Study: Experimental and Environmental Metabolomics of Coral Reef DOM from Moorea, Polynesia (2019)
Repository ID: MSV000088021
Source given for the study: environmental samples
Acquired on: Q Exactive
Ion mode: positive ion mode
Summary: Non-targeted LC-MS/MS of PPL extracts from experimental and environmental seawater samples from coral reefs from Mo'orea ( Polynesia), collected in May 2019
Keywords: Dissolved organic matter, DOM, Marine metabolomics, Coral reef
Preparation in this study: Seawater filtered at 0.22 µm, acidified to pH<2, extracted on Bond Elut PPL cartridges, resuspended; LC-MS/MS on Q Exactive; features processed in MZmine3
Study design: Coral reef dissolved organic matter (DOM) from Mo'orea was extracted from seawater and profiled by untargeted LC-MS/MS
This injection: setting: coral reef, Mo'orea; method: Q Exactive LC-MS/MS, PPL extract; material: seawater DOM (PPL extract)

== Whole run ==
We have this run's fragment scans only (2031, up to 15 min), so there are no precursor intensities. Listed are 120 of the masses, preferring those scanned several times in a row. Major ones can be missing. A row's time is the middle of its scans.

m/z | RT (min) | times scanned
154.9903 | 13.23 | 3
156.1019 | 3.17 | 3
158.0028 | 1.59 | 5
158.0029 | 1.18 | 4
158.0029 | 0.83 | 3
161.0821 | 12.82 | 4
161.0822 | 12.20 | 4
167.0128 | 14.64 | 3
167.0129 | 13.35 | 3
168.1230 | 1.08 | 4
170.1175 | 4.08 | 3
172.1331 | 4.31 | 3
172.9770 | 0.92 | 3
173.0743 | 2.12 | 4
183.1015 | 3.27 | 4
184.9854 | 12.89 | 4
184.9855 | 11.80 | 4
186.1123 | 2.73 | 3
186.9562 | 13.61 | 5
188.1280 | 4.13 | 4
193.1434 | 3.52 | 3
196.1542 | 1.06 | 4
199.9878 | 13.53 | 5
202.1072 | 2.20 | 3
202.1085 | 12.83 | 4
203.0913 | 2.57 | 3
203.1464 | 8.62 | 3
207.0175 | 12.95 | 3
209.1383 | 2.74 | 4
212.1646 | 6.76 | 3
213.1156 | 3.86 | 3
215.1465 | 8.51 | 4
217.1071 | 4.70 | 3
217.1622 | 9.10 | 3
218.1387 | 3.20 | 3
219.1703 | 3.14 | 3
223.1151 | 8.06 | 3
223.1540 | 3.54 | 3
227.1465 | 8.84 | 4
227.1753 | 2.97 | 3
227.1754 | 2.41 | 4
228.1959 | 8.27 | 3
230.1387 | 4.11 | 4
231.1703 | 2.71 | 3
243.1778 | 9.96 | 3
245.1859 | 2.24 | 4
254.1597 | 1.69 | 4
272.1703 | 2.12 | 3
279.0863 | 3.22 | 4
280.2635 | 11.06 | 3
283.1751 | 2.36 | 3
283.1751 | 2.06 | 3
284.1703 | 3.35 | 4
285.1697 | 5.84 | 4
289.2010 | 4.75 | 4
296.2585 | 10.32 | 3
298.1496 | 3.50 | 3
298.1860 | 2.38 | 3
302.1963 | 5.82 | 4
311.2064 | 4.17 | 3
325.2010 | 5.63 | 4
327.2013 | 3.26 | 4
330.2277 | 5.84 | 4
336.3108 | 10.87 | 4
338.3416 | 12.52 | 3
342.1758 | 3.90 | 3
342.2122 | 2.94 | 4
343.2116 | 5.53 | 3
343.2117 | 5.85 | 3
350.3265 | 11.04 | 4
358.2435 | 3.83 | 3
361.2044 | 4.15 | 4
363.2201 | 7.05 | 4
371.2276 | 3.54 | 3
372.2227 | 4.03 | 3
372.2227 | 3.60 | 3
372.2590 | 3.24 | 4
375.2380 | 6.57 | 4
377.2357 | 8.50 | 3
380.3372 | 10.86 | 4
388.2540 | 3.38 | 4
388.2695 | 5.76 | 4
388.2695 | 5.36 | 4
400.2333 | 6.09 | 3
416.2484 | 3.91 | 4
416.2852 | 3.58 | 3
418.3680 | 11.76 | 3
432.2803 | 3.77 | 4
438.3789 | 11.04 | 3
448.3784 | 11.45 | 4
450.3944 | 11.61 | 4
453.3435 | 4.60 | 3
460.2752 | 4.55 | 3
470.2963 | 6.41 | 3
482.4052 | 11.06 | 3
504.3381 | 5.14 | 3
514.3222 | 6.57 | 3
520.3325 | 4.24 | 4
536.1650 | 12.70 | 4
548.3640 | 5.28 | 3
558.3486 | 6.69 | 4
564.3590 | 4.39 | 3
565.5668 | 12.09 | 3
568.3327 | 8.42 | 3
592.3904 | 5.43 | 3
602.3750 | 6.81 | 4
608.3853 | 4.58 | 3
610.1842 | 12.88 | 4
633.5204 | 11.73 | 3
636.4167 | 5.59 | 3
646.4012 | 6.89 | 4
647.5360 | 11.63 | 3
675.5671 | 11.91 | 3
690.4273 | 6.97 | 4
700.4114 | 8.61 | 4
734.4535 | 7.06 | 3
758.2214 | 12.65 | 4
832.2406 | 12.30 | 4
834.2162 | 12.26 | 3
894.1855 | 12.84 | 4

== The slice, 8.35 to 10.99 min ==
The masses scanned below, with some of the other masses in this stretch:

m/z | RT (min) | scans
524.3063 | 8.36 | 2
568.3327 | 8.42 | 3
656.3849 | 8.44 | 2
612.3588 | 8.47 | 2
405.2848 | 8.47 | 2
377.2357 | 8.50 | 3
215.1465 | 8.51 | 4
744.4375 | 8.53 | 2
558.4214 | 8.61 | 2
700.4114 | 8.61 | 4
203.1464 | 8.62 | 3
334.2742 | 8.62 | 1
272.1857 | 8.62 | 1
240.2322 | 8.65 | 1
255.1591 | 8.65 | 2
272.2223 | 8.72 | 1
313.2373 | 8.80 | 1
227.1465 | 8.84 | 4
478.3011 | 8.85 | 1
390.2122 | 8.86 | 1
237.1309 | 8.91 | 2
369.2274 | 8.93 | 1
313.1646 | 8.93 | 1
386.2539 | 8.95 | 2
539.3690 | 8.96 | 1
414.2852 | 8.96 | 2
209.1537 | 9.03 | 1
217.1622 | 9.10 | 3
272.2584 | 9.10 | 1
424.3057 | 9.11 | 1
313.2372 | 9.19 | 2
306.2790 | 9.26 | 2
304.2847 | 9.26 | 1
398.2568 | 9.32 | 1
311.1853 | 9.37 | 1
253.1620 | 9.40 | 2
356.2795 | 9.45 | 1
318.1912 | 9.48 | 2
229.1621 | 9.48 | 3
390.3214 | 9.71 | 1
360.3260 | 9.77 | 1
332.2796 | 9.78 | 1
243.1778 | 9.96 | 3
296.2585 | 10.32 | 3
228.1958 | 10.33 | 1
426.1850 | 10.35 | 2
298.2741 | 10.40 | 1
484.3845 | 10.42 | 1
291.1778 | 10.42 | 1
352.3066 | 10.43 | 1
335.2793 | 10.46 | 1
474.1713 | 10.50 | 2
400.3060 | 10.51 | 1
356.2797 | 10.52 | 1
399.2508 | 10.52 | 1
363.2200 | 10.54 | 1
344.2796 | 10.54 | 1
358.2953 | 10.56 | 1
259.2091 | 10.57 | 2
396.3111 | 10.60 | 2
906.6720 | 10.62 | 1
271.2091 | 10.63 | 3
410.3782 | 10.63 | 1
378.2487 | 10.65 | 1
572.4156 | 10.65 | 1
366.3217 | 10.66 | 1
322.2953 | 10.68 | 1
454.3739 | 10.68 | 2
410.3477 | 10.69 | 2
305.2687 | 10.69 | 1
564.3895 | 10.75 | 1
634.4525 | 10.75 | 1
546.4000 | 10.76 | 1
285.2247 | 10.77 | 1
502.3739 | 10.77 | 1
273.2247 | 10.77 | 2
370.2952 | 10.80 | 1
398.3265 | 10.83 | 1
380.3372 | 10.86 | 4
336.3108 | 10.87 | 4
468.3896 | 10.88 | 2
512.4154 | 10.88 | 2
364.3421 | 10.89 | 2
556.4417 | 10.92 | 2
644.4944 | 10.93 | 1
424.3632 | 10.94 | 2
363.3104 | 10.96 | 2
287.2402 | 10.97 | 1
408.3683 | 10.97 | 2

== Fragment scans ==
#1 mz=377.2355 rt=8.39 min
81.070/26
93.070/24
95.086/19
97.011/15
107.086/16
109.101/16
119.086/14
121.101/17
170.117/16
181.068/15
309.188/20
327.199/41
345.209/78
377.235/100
Neutral losses: CH4O to 345.209. Low-mass fragments fit 170.117 C9H16NO2+, 121.101 C9H13+, 119.086 C9H11+, 109.101 C8H13+, 107.086 C8H11+, 95.086 C7H11+, 93.070 C7H9+, 81.070 C6H9+.

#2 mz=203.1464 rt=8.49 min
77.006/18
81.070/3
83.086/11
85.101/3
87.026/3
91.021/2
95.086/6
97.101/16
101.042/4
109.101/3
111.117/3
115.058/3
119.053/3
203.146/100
C11H23OS+; most likely C11H22OS as [M+H]+. No structure assigned.
Assigned peaks:
  m/z 203.146 precursor
  m/z 119.053 C5H11OS+ loss of C6H12
  m/z 115.058 C6H11S+ loss of C5H12O
  m/z 111.117 C8H15+ loss of C3H8OS
  m/z 109.101 C8H13+
  m/z 101.042 C5H9S+ loss of C6H14O
  m/z 97.101 C7H13+ loss of C4H10OS
  m/z 95.086 C7H11+
  m/z 91.021 C3H7OS+ loss of C8H16
  m/z 87.026 C4H7S+ loss of C7H16O
  m/z 85.101 C6H13+ loss of C5H10OS
  m/z 83.086 C6H11+ loss of C5H12OS
  m/z 81.070 C6H9+
  m/z 77.006 C2H5OS+ loss of C9H18

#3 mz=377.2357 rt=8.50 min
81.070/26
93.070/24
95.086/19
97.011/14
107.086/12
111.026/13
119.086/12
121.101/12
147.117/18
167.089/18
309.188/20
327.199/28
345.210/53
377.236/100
Ranked ion formulas (unconfirmed): C19H37O5S+ 0.67. The first would be C19H36O5S as [M+H]+. If C19H37O5S+: fragments: 345.210 C18H33O4S+, 327.199 C18H31O3S+, 309.188 C18H29O2S+, 167.089 C10H15S+, 147.117 C11H15+, 121.101 C9H13+, 119.086 C9H11+, 111.026 C6H7S+, 107.086 C8H11+, 97.011 C5H5S+, 95.086 C7H11+, 93.070 C7H9+, 81.070 C6H9+. Neutral losses: CH4O to 345.210.

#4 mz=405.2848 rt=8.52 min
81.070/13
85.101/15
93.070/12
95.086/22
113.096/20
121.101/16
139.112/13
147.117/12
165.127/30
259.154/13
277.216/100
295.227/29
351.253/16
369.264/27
A weak lead: MG 18:1;O3, C21H40O7, [M+H]+.
Assigned peaks:
  m/z 369.264 C21H37O5+ loss of 2 H2O
  m/z 351.253 C21H35O4+ loss of 3 H2O
  m/z 295.227 C18H31O3+
  m/z 277.216 C18H29O2+
  m/z 259.154 C13H23O5+ loss of C8H18O2
  m/z 165.127 C11H17O+
  m/z 147.117 C11H15+
  m/z 139.112 C9H15O+
  m/z 121.101 C9H13+
  m/z 113.096 C7H13O+
  m/z 95.086 C7H11+
  m/z 93.070 C7H9+
  m/z 85.101 C6H13+
  m/z 81.070 C6H9+

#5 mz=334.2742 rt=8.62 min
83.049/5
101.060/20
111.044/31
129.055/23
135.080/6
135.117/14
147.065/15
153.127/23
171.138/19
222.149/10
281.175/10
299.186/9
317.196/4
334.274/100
C21H36NO2+; most likely C21H35NO2 as [M+H]+. No structure assigned. Likely class: Benzene and substituted derivatives.
Assigned peaks:
  m/z 334.274 precursor
  m/z 222.149 C13H20NO2+ loss of C8H16
  m/z 171.138 C10H19O2+ loss of C11H17N
  m/z 153.127 C10H17O+ loss of C11H19NO
  m/z 135.117 C10H15+ loss of C11H21NO2
  m/z 135.080 C9H11O+ loss of C12H25NO
  m/z 111.044 C6H7O2+
  m/z 101.060 C5H9O2+
  m/z 83.049 C5H7O+

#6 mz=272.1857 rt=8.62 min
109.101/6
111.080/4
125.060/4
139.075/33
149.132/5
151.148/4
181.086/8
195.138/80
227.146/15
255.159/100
The ion is C14H26NO4+.
Assigned peaks:
  m/z 255.159 C14H23O4+ loss of NH3
  m/z 195.138 C12H19O2+ loss of C2H7NO2
  m/z 151.148 C11H19+ loss of C3H7NO4
  m/z 149.132 C11H17+ loss of C3H9NO4
  m/z 139.075 C8H11O2+ loss of C6H15NO2
  m/z 125.060 C7H9O2+ loss of C7H17NO2
  m/z 111.080 C7H11O+ loss of C7H15NO3
  m/z 109.101 C8H13+ loss of C6H13NO4

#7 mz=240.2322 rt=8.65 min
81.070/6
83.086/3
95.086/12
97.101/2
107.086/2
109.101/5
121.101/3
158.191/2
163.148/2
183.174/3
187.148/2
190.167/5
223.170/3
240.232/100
The ion is C15H30NO+.
Assigned peaks:
  m/z 240.232 precursor
  m/z 183.174 C12H23O+ loss of C3H7N
  m/z 163.148 C12H19+
  m/z 158.191 C10H24N+ loss of C5H6O
  m/z 121.101 C9H13+
  m/z 109.101 C8H13+ loss of C7H17NO
  m/z 107.086 C8H11+
  m/z 97.101 C7H13+ loss of C8H17NO
  m/z 95.086 C7H11+ loss of C8H19NO
  m/z 83.086 C6H11+ loss of C9H19NO
  m/z 81.070 C6H9+ loss of C9H21NO

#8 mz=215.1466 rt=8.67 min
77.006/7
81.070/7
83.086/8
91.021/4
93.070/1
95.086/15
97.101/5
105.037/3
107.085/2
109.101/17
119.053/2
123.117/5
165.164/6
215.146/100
C12H23OS+; most likely C12H22OS as [M+H]+. No structure assigned.
Assigned peaks:
  m/z 215.146 precursor
  m/z 165.164 C12H21+ loss of H2OS
  m/z 123.117 C9H15+ loss of C3H8OS
  m/z 119.053 C5H11OS+ loss of C7H12
  m/z 109.101 C8H13+ loss of C4H10OS
  m/z 107.085 C8H11+
  m/z 105.037 C4H9OS+ loss of C8H14
  m/z 97.101 C7H13+ loss of C5H10OS
  m/z 95.086 C7H11+ loss of C5H12OS
  m/z 93.070 C7H9+
  m/z 91.021 C3H7OS+ loss of C9H16
  m/z 83.086 C6H11+ loss of C6H12OS
  m/z 81.070 C6H9+ loss of C6H14OS
  m/z 77.006 C2H5OS+ loss of C10H18

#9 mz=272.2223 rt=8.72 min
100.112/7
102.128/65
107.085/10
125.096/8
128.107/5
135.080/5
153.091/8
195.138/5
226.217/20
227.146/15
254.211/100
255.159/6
C15H30NO3+; most likely C15H29NO3 as [M+H]+. No structure assigned. Likely class: Fatty Acyls.
Assigned peaks:
  m/z 254.211 C15H28NO2+ loss of H2O
  m/z 226.217 C14H28NO+ loss of CH2O2
  m/z 195.138 C12H19O2+
  m/z 135.080 C9H11O+
  m/z 128.107 C7H14NO+ loss of C8H16O2
  m/z 125.096 C8H13O+ loss of C7H17NO2
  m/z 107.085 C8H11+
  m/z 102.128 C6H16N+ loss of C9H14O3
  m/z 100.112 C6H14N+ loss of C9H16O3
Candidates for C15H29NO3 [M+H]+, with the chance of each:
  0.40 9-(hexylamino)-9-oxononanoic acid, CCCCCCNC(=O)CCCCCCCC(=O)O
  0.05 CCCN(CCC)C(=O)CCCCCCCC(=O)O (in silico)
  0.55 not listed

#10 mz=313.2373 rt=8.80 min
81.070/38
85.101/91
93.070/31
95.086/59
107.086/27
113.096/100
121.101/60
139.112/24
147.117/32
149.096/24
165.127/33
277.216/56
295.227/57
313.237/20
The ion is C18H33O4+.
Assigned peaks:
  m/z 313.237 precursor
  m/z 295.227 C18H31O3+ loss of H2O
  m/z 277.216 C18H29O2+ loss of 2 H2O
  m/z 165.127 C11H17O+ loss of C7H16O3
  m/z 149.096 C10H13O+
  m/z 147.117 C11H15+
  m/z 139.112 C9H15O+ loss of C9H18O3
  m/z 121.101 C9H13+ loss of C9H20O4
  m/z 113.096 C7H13O+
  m/z 107.086 C8H11+
  m/z 95.086 C7H11+
  m/z 93.070 C7H9+
  m/z 85.101 C6H13+
  m/z 81.070 C6H9+

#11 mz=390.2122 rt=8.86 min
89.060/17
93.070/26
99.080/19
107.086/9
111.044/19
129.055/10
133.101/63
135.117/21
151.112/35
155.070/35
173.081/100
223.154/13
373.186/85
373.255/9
C18H32NO8+; most likely C18H28O8 as [M+NH4]+. No structure assigned. A better scan would help confirm this.
Assigned peaks:
  m/z 373.186 C18H29O8+ loss of NH3
  m/z 223.154 C10H23O5+ loss of C8H9NO3
  m/z 173.081 C8H13O4+
  m/z 155.070 C8H11O3+
  m/z 151.112 C10H15O+
  m/z 135.117 C10H15+
  m/z 133.101 C10H13+
  m/z 129.055 C6H9O3+
  m/z 111.044 C6H7O2+
  m/z 107.086 C8H11+
  m/z 99.080 C6H11O+
  m/z 93.070 C7H9+
  m/z 89.060 C4H9O2+
Candidates for C18H28O8 [M+NH4]+, with the chance of each:
  0.10 O=C1CCCCC(=O)OCCOC(=O)CCCCC(=O)OCCCCO1 (in silico)
  0.90 not listed

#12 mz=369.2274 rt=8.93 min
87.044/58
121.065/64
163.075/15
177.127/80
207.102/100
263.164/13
The ion is C20H33O6+. Likely class: Benzene and substituted derivatives.
Assigned peaks:
  m/z 263.164 C16H23O3+ loss of C4H10O3
  m/z 207.102 C12H15O3+ loss of C8H18O3
  m/z 177.127 C12H17O+ loss of C8H16O5
  m/z 163.075 C10H11O2+
  m/z 121.065 C8H9O+
  m/z 87.044 C4H7O2+

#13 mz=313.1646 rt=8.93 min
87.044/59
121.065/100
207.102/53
Best ion formula, uncertain: C16H25O6+.
Assigned peaks:
  m/z 207.102 C12H15O3+ loss of C4H10O3
  m/z 121.065 C8H9O+ loss of C8H16O5
  m/z 87.044 C4H7O2+

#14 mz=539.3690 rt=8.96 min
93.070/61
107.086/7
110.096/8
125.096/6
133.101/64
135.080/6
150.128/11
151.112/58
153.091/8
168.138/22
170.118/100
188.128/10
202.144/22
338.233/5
Best ion formula, uncertain: C29H51N2O7+.
Assigned peaks:
  m/z 338.233 C19H32NO4+
  m/z 202.144 C10H20NO3+
  m/z 188.128 C9H18NO3+
  m/z 170.118 C9H16NO2+
  m/z 168.138 C10H18NO+
  m/z 153.091 C9H13O2+
  m/z 151.112 C10H15O+
  m/z 150.128 C10H16N+
  m/z 135.080 C9H11O+
  m/z 133.101 C10H13+
  m/z 125.096 C8H13O+
  m/z 110.096 C7H12N+
  m/z 107.086 C8H11+
  m/z 93.070 C7H9+

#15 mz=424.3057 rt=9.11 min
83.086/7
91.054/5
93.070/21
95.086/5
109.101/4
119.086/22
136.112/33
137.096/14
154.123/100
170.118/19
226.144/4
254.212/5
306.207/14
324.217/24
Best ion formula, uncertain: C24H42NO5+.
Assigned peaks:
  m/z 324.217 C18H30NO4+ loss of C6H12O
  m/z 306.207 C18H28NO3+ loss of C6H14O2
  m/z 254.212 C15H28NO2+ loss of C9H14O3
  m/z 226.144 C12H20NO3+ loss of C12H22O2
  m/z 170.118 C9H16NO2+
  m/z 154.123 C9H16NO+
  m/z 137.096 C9H13O+
  m/z 136.112 C9H14N+
  m/z 119.086 C9H11+
  m/z 109.101 C8H13+
  m/z 95.086 C7H11+
  m/z 93.070 C7H9+
  m/z 91.054 C7H7+
  m/z 83.086 C6H11+

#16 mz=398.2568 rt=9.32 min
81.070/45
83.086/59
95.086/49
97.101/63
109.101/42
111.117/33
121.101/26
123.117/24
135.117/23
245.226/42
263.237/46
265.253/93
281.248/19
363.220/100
Best ion formula, uncertain: C18H40NO6S+. Another ion of the same compound would help confirm this.
Assigned peaks:
  m/z 363.220 C18H35O5S+ loss of H2O + NH3
  m/z 135.117 C10H15+
  m/z 123.117 C9H15+
  m/z 121.101 C9H13+
  m/z 111.117 C8H15+
  m/z 109.101 C8H13+
  m/z 97.101 C7H13+
  m/z 95.086 C7H11+
  m/z 83.086 C6H11+
  m/z 81.070 C6H9+

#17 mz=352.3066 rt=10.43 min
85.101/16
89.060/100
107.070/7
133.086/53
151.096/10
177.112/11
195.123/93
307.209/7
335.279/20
C18H42NO5+; most likely C18H38O5 as [M+NH4]+. No structure assigned. Likely class: Organooxygen compounds.
Assigned peaks:
  m/z 335.279 C18H39O5+ loss of NH3
  m/z 195.123 C8H19O5+ loss of C10H23N
  m/z 151.096 C6H15O4+
  m/z 107.070 C4H11O3+
  m/z 85.101 C6H13+
Candidates for C18H38O5 [M+NH4]+, with the chance of each:
  0.37 2-[2-[2-(2-decoxyethoxy)ethoxy]ethoxy]ethanol, CCCCCCCCCCOCCOCCOCCOCCO
  0.05 2-[2-[2-[2-(8-methylnonoxy)ethoxy]ethoxy]ethoxy]ethanol, CC(C)CCCCCCCOCCOCCOCCOCCO
  0.58 not listed

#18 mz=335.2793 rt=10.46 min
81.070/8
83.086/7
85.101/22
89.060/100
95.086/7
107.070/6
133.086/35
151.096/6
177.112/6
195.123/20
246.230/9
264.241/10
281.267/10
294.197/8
Appears at about the same time as scan 17, and the two masses fit one molecule, C18H38O5, as [M+NH4]+ there and [M+H]+ here. So this ion is probably C18H39O5+.
Assigned peaks:
  m/z 195.123 C8H19O5+ loss of C10H20
  m/z 151.096 C6H15O4+ loss of C12H24O
  m/z 107.070 C4H11O3+
  m/z 95.086 C7H11+
  m/z 85.101 C6H13+
  m/z 83.086 C6H11+
  m/z 81.070 C6H9+

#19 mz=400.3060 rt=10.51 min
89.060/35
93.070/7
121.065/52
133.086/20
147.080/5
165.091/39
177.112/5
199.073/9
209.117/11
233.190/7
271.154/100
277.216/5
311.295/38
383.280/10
The ion is C22H42NO5+.
Assigned peaks:
  m/z 383.280 C22H39O5+ loss of NH3
  m/z 311.295 C20H39O2+ loss of C2H3NO3
  m/z 271.154 C14H23O5+ loss of C8H19N
  m/z 209.117 C12H17O3+
  m/z 165.091 C10H13O2+
  m/z 147.080 C10H11O+
  m/z 121.065 C8H9O+
  m/z 93.070 C7H9+

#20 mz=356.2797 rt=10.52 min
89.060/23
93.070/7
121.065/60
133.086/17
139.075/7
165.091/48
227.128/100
The ion is C20H38NO4+. Likely class: Benzene and substituted derivatives.
Assigned peaks:
  m/z 227.128 C12H19O4+ loss of C8H19N
  m/z 165.091 C10H13O2+
  m/z 139.075 C8H11O2+
  m/z 121.065 C8H9O+
  m/z 93.070 C7H9+

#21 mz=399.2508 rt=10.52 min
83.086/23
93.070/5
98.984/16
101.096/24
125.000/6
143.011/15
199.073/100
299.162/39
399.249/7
Level 3: C18H39O7P | [M+H]+ | Tri(butoxyethyl)phosphate or isomer | CCCCOCCOP(=O)(OCCOCCCC)OCCOCCCC. Belongs to Organic phosphoric acids and derivatives.
Assigned peaks:
  m/z 399.249 precursor
  m/z 299.162 C12H28O6P+ loss of C6H12O
  m/z 199.073 C6H16O5P+
  m/z 143.011 C2H8O5P+
  m/z 125.000 C2H6O4P+
  m/z 101.096 C6H13O+
  m/z 98.984 H4O4P+
  m/z 83.086 C6H11+

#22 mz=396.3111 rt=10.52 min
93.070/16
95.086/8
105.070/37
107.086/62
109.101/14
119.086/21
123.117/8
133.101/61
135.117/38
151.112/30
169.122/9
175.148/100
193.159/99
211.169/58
The ion is C23H42NO4+.
Assigned peaks:
  m/z 211.169 C13H23O2+ loss of C10H19NO2
  m/z 193.159 C13H21O+
  m/z 175.148 C13H19+
  m/z 169.122 C10H17O2+
  m/z 151.112 C10H15O+
  m/z 135.117 C10H15+
  m/z 133.101 C10H13+
  m/z 123.117 C9H15+
  m/z 119.086 C9H11+
  m/z 109.101 C8H13+
  m/z 107.086 C8H11+
  m/z 105.070 C8H9+
  m/z 95.086 C7H11+
  m/z 93.070 C7H9+

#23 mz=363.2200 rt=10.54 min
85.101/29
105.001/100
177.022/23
C18H35O5S+; most likely C18H34O5S as [M+H]+. No structure assigned. Likely class: Carboxylic acids and derivatives.
Assigned peaks:
  m/z 177.022 C6H9O4S+ loss of C12H26O
  m/z 105.001 C3H5O2S+
  m/z 85.101 C6H13+
Candidates for C18H34O5S [M+H]+, with the chance of each:
  0.12 CCCCCCCCCCCCOC(=O)CCS(=O)CCC(=O)O (in silico)
  0.88 not listed

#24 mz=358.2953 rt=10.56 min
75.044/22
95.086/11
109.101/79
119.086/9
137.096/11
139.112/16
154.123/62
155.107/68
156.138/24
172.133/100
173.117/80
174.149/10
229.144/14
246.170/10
The ion is C20H40NO4+.
Assigned peaks:
  m/z 246.170 C12H24NO4+ loss of C8H16
  m/z 229.144 C12H21O4+ loss of C8H19N
  m/z 174.149 C9H20NO2+ loss of C11H20O2
  m/z 173.117 C9H17O3+ loss of C11H23NO
  m/z 172.133 C9H18NO2+ loss of C11H22O2
  m/z 156.138 C9H18NO+
  m/z 155.107 C9H15O2+
  m/z 154.123 C9H16NO+
  m/z 139.112 C9H15O+
  m/z 137.096 C9H13O+
  m/z 119.086 C9H11+
  m/z 109.101 C8H13+
  m/z 95.086 C7H11+
  m/z 75.044 C3H7O2+

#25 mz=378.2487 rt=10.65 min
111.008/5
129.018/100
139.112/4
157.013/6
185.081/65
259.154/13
Tributyl citrate, C18H32O7, [M+NH4]+, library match (level 2). SMILES CCCCOC(=O)CC(O)(CC(=O)OCCCC)C(=O)OCCCC.
Assigned peaks:
  m/z 259.154 C13H23O5+ loss of C5H13NO2
  m/z 185.081 C9H13O4+
  m/z 157.013 C6H5O5+
  m/z 129.018 C5H5O4+
  m/z 111.008 C5H3O3+

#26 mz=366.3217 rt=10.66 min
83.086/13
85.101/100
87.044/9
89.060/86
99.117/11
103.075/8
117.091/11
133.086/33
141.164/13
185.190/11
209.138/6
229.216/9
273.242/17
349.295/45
C19H44NO5+; most likely C19H40O5 as [M+NH4]+. No structure assigned. Likely class: Organooxygen compounds.
Assigned peaks:
  m/z 349.295 C19H41O5+ loss of NH3
  m/z 273.242 C16H33O3+
  m/z 209.138 C9H21O5+ loss of C10H23N
  m/z 185.190 C12H25O+
  m/z 141.164 C10H21+
  m/z 117.091 C6H13O2+
  m/z 103.075 C5H11O2+
  m/z 99.117 C7H15+
  m/z 87.044 C4H7O2+
  m/z 85.101 C6H13+
  m/z 83.086 C6H11+

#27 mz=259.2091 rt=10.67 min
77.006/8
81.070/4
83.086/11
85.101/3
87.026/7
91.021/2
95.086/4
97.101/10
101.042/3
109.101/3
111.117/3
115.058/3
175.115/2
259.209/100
The ion is C15H31OS+.
Assigned peaks:
  m/z 259.209 precursor
  m/z 175.115 C9H19OS+ loss of C6H12
  m/z 115.058 C6H11S+ loss of C9H20O
  m/z 111.117 C8H15+ loss of C7H16OS
  m/z 109.101 C8H13+
  m/z 101.042 C5H9S+ loss of C10H22O
  m/z 97.101 C7H13+ loss of C8H18OS
  m/z 95.086 C7H11+
  m/z 91.021 C3H7OS+ loss of C12H24
  m/z 87.026 C4H7S+ loss of C11H24O
  m/z 85.101 C6H13+ loss of C9H18OS
  m/z 83.086 C6H11+ loss of C9H20OS
  m/z 81.070 C6H9+
  m/z 77.006 C2H5OS+ loss of C13H26

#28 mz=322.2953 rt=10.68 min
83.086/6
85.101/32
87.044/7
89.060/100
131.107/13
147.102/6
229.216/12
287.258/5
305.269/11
C17H40NO4+; most likely C17H36O4 as [M+NH4]+. No structure assigned. Likely class: Organooxygen compounds.
Assigned peaks:
  m/z 305.269 C17H37O4+ loss of NH3
  m/z 287.258 C17H35O3+ loss of H2O + NH3
  m/z 229.216 C14H29O2+
  m/z 147.102 C7H15O3+
  m/z 131.107 C7H15O2+
  m/z 87.044 C4H7O2+
  m/z 85.101 C6H13+
  m/z 83.086 C6H11+
Candidates for C17H36O4 [M+NH4]+, with the chance of each:
  0.16 CCCCCCCCCCOCCOCCOCC(C)O (in silico)
  0.84 not listed

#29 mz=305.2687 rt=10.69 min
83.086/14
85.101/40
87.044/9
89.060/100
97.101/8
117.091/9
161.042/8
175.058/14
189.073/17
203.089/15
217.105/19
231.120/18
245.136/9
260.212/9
Appears at about the same time as scan 28, and the two masses fit one molecule, C17H36O4, as [M+NH4]+ there and [M+H]+ here. That would make the ion C17H37O4+.
Assigned peaks:
  m/z 117.091 C6H13O2+ loss of C11H24O2
  m/z 97.101 C7H13+
  m/z 87.044 C4H7O2+
  m/z 85.101 C6H13+
  m/z 83.086 C6H11+

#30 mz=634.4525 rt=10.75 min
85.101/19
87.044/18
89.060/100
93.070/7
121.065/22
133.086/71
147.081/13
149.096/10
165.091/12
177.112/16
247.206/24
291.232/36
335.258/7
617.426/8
C33H60O10, seen as [M+NH4]+. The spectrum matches Nonoxynol-9, CCCCCCCCCc1ccc(OCCOCCOCCOCCOCCOCCOCCOCCOCCO)cc1 (MSI level 2). Regioisomers cannot be ruled out by MS2. Belongs to Benzenoids / Phenol ethers.
Assigned peaks:
  m/z 617.426 C33H61O10+ loss of NH3
  m/z 335.258 C21H35O3+
  m/z 291.232 C19H31O2+
  m/z 247.206 C17H27O+
  m/z 177.112 C8H17O4+
  m/z 165.091 C10H13O2+
  m/z 149.096 C10H13O+
  m/z 147.081 C10H11O+
  m/z 133.086 C6H13O3+
  m/z 121.065 C8H9O+
  m/z 93.070 C7H9+
  m/z 89.060 C4H9O2+
  m/z 87.044 C4H7O2+
  m/z 85.101 C6H13+

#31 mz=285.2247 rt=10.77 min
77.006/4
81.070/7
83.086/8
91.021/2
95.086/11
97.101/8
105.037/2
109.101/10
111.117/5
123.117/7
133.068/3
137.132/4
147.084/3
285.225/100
C17H33OS+; most likely C17H32OS as [M+H]+. No structure assigned.
Assigned peaks:
  m/z 285.225 precursor
  m/z 147.084 C7H15OS+ loss of C10H18
  m/z 137.132 C10H17+ loss of C7H16OS
  m/z 133.068 C6H13OS+ loss of C11H20
  m/z 123.117 C9H15+ loss of C8H18OS
  m/z 111.117 C8H15+ loss of C9H18OS
  m/z 109.101 C8H13+ loss of C9H20OS
  m/z 105.037 C4H9OS+ loss of C13H24
  m/z 97.101 C7H13+ loss of C10H20OS
  m/z 95.086 C7H11+ loss of C10H22OS
  m/z 91.021 C3H7OS+ loss of C14H26
  m/z 83.086 C6H11+
  m/z 81.070 C6H9+
  m/z 77.006 C2H5OS+

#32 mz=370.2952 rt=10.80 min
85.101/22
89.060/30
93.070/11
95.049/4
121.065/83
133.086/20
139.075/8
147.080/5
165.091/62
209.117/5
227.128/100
C21H40NO4+; most likely C21H36O4 as [M+NH4]+. No structure assigned. Likely class: Phenol ethers.
Assigned peaks:
  m/z 227.128 C12H19O4+ loss of C9H21N
  m/z 165.091 C10H13O2+
  m/z 147.080 C10H11O+
  m/z 139.075 C8H11O2+
  m/z 121.065 C8H9O+
  m/z 95.049 C6H7O+
  m/z 93.070 C7H9+
  m/z 85.101 C6H13+
Candidates for C21H36O4 [M+NH4]+, with the chance of each:
  0.29 CCCCCCC(C)(C)c1ccc(OCCOCCOCCO)cc1
  0.71 not listed

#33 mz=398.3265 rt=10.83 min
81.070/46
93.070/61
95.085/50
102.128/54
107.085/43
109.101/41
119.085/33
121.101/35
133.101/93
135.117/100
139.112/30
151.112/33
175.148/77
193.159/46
The ion is C23H44NO4+.
Assigned peaks:
  m/z 193.159 C13H21O+
  m/z 175.148 C13H19+
  m/z 151.112 C10H15O+
  m/z 139.112 C9H15O+
  m/z 135.117 C10H15+
  m/z 133.101 C10H13+
  m/z 121.101 C9H13+
  m/z 119.085 C9H11+
  m/z 109.101 C8H13+
  m/z 107.085 C8H11+
  m/z 95.085 C7H11+
  m/z 93.070 C7H9+
  m/z 81.070 C6H9+

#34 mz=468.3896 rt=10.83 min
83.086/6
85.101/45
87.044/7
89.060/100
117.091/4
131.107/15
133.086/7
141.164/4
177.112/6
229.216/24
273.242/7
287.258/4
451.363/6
C24H54NO7+; most likely C24H50O7 as [M+NH4]+. No structure assigned. Likely class: Organooxygen compounds.
Assigned peaks:
  m/z 451.363 C24H51O7+ loss of NH3
  m/z 229.216 C14H29O2+
  m/z 141.164 C10H21+
  m/z 131.107 C7H15O2+
  m/z 117.091 C6H13O2+
  m/z 87.044 C4H7O2+
  m/z 85.101 C6H13+
  m/z 83.086 C6H11+

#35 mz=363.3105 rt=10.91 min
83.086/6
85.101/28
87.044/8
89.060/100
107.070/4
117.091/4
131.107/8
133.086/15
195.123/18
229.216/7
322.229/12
The ion is C20H43O5+. Likely class: Organooxygen compounds.
Assigned peaks:
  m/z 229.216 C14H29O2+ loss of C6H14O3
  m/z 195.123 C8H19O5+ loss of C12H24
  m/z 131.107 C7H15O2+
  m/z 117.091 C6H13O2+
  m/z 107.070 C4H11O3+
  m/z 87.044 C4H7O2+
  m/z 85.101 C6H13+
  m/z 83.086 C6H11+

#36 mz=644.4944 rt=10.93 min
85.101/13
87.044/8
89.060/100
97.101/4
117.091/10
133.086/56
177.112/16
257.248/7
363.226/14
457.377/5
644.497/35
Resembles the [M+NH4]+ spectrum of Polidocanol (CCCCCCCCCCCCOCCOCCOCCOCCOCCOCCOCCOCCOCCO, m/z 600.4681); the precursor differs by +C2H4O. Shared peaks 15, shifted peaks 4. Formula C32H66O11, [M+NH4]+. Treat the relationship as a lead only.
Assigned peaks:
  m/z 644.497 precursor
  m/z 257.248 C16H33O2+
  m/z 177.112 C8H17O4+
  m/z 133.086 C6H13O3+
  m/z 117.091 C6H13O2+
  m/z 97.101 C7H13+
  m/z 89.060 C4H9O2+
  m/z 87.044 C4H7O2+
  m/z 85.101 C6H13+

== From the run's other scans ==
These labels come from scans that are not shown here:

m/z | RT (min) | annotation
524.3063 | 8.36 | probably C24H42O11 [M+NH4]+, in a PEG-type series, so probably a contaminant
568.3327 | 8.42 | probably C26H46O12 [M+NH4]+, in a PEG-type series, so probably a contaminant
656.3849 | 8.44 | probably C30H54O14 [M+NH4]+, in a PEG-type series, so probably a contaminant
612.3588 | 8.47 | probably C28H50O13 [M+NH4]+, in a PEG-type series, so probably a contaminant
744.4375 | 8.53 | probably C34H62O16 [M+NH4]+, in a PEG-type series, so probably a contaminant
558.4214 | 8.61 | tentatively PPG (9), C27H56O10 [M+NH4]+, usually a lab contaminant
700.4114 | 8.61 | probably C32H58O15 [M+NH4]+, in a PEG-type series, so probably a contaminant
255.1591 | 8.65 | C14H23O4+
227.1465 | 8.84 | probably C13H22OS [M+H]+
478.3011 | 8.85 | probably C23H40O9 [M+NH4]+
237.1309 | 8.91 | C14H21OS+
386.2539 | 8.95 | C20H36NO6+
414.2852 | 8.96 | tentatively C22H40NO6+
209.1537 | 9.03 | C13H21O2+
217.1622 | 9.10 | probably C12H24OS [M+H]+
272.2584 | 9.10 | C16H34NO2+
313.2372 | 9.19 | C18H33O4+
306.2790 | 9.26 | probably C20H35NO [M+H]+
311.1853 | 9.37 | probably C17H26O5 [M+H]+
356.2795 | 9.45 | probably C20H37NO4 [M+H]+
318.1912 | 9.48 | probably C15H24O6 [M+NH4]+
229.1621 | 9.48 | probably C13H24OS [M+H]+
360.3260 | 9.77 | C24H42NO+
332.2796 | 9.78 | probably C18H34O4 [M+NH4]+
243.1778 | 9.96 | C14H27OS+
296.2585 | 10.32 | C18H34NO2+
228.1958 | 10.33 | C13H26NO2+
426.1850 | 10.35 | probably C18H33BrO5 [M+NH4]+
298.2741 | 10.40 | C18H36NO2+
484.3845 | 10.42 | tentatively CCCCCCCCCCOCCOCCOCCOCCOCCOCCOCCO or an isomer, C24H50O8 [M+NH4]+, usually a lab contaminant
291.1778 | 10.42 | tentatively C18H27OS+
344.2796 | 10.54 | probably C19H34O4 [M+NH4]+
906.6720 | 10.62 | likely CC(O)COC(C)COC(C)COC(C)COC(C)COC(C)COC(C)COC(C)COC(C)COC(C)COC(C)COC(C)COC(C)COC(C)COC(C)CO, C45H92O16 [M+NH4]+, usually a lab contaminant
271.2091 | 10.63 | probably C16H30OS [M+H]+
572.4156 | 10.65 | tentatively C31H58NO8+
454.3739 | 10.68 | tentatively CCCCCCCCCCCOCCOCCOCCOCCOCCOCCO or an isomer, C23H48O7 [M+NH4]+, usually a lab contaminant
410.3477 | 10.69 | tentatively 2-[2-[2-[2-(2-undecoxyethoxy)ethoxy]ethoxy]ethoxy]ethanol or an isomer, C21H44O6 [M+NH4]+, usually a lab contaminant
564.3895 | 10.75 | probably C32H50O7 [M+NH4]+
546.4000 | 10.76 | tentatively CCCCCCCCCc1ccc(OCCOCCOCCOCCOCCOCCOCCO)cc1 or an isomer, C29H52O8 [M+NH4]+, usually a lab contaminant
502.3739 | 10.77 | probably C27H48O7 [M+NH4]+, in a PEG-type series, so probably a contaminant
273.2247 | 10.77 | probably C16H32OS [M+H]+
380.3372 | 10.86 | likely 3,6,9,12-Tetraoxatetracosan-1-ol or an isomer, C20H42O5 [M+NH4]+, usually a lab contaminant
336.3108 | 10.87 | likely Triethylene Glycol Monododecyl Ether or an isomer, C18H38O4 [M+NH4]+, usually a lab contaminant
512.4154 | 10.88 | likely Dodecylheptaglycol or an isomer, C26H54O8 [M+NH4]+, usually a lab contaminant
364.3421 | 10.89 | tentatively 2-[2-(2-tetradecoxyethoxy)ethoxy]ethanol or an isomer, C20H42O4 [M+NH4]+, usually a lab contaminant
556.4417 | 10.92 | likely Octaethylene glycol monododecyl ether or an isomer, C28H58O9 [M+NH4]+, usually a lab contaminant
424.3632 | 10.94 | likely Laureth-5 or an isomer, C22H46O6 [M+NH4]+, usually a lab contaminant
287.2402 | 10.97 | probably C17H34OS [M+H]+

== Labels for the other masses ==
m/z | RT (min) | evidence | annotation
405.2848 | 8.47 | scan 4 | tentatively MG 18:1;O3, C21H40O7 [M+H]+
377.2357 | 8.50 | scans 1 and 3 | unknown
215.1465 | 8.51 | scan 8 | probably C12H22OS [M+H]+
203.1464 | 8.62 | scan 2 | probably C11H22OS [M+H]+
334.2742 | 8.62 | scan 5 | probably C21H35NO2 [M+H]+
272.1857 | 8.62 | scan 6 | C14H26NO4+
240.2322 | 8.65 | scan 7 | C15H30NO+
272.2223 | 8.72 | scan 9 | probably C15H29NO3 [M+H]+
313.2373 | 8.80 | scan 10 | C18H33O4+
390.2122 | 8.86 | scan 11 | probably C18H28O8 [M+NH4]+
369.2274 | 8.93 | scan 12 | C20H33O6+
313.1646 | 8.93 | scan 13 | tentatively C16H25O6+
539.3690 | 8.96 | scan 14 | tentatively C29H51N2O7+
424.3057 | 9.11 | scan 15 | tentatively C24H42NO5+
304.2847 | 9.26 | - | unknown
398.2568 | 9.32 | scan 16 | tentatively C18H40NO6S+
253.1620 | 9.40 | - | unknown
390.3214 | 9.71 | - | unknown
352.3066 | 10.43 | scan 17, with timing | probably [M+NH4]+ of the molecule that gives 335.2793 (C18H38O5)
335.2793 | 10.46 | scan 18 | probably C18H38O5 [M+H]+
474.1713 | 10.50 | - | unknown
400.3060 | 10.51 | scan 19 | C22H42NO5+, in a PEG-type series, so probably a contaminant
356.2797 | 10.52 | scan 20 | C20H38NO4+, in a PEG-type series, so probably a contaminant
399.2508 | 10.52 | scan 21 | tentatively Tri(butoxyethyl)phosphate or an isomer, C18H39O7P [M+H]+, usually a lab contaminant
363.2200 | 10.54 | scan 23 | probably C18H34O5S [M+H]+
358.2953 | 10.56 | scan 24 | C20H40NO4+
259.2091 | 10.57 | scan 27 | C15H31OS+
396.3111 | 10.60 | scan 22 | C23H42NO4+
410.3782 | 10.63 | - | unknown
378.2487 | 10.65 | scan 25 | putatively Tributyl citrate, C18H32O7 [M+NH4]+, usually a lab contaminant
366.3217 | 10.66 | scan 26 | probably C19H40O5 [M+NH4]+, in a PEG-type series, so probably a contaminant
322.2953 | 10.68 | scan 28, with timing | probably [M+NH4]+ of the molecule that gives 305.2687 (C17H36O4)
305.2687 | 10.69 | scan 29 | probably C17H36O4 [M+H]+
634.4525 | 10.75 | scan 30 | putatively Nonoxynol-9, C33H60O10 [M+NH4]+, usually a lab contaminant
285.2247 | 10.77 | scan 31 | probably C17H32OS [M+H]+
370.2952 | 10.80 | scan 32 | probably C21H36O4 [M+NH4]+, in a PEG-type series, so probably a contaminant
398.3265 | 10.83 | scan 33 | C23H44NO4+
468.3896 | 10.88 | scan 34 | probably C24H50O7 [M+NH4]+, in a PEG-type series, so probably a contaminant
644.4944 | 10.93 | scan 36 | probably C32H66O11 [M+NH4]+, in a PEG-type series, so probably a contaminant
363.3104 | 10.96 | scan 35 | C20H43O5+
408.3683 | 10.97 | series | probably a PEG-type polymer or detergent, in a series 44.026 Da apart in neutral mass

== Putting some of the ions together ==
- At 10.46 min, 2 masses probably come from one molecule, C18H38O5: 335.2793 [M+H]+ and 352.3066 [M+NH4]+.
- At 10.69 min, 2 masses probably come from one molecule, C17H36O4: 305.2687 [M+H]+ and 322.2953 [M+NH4]+.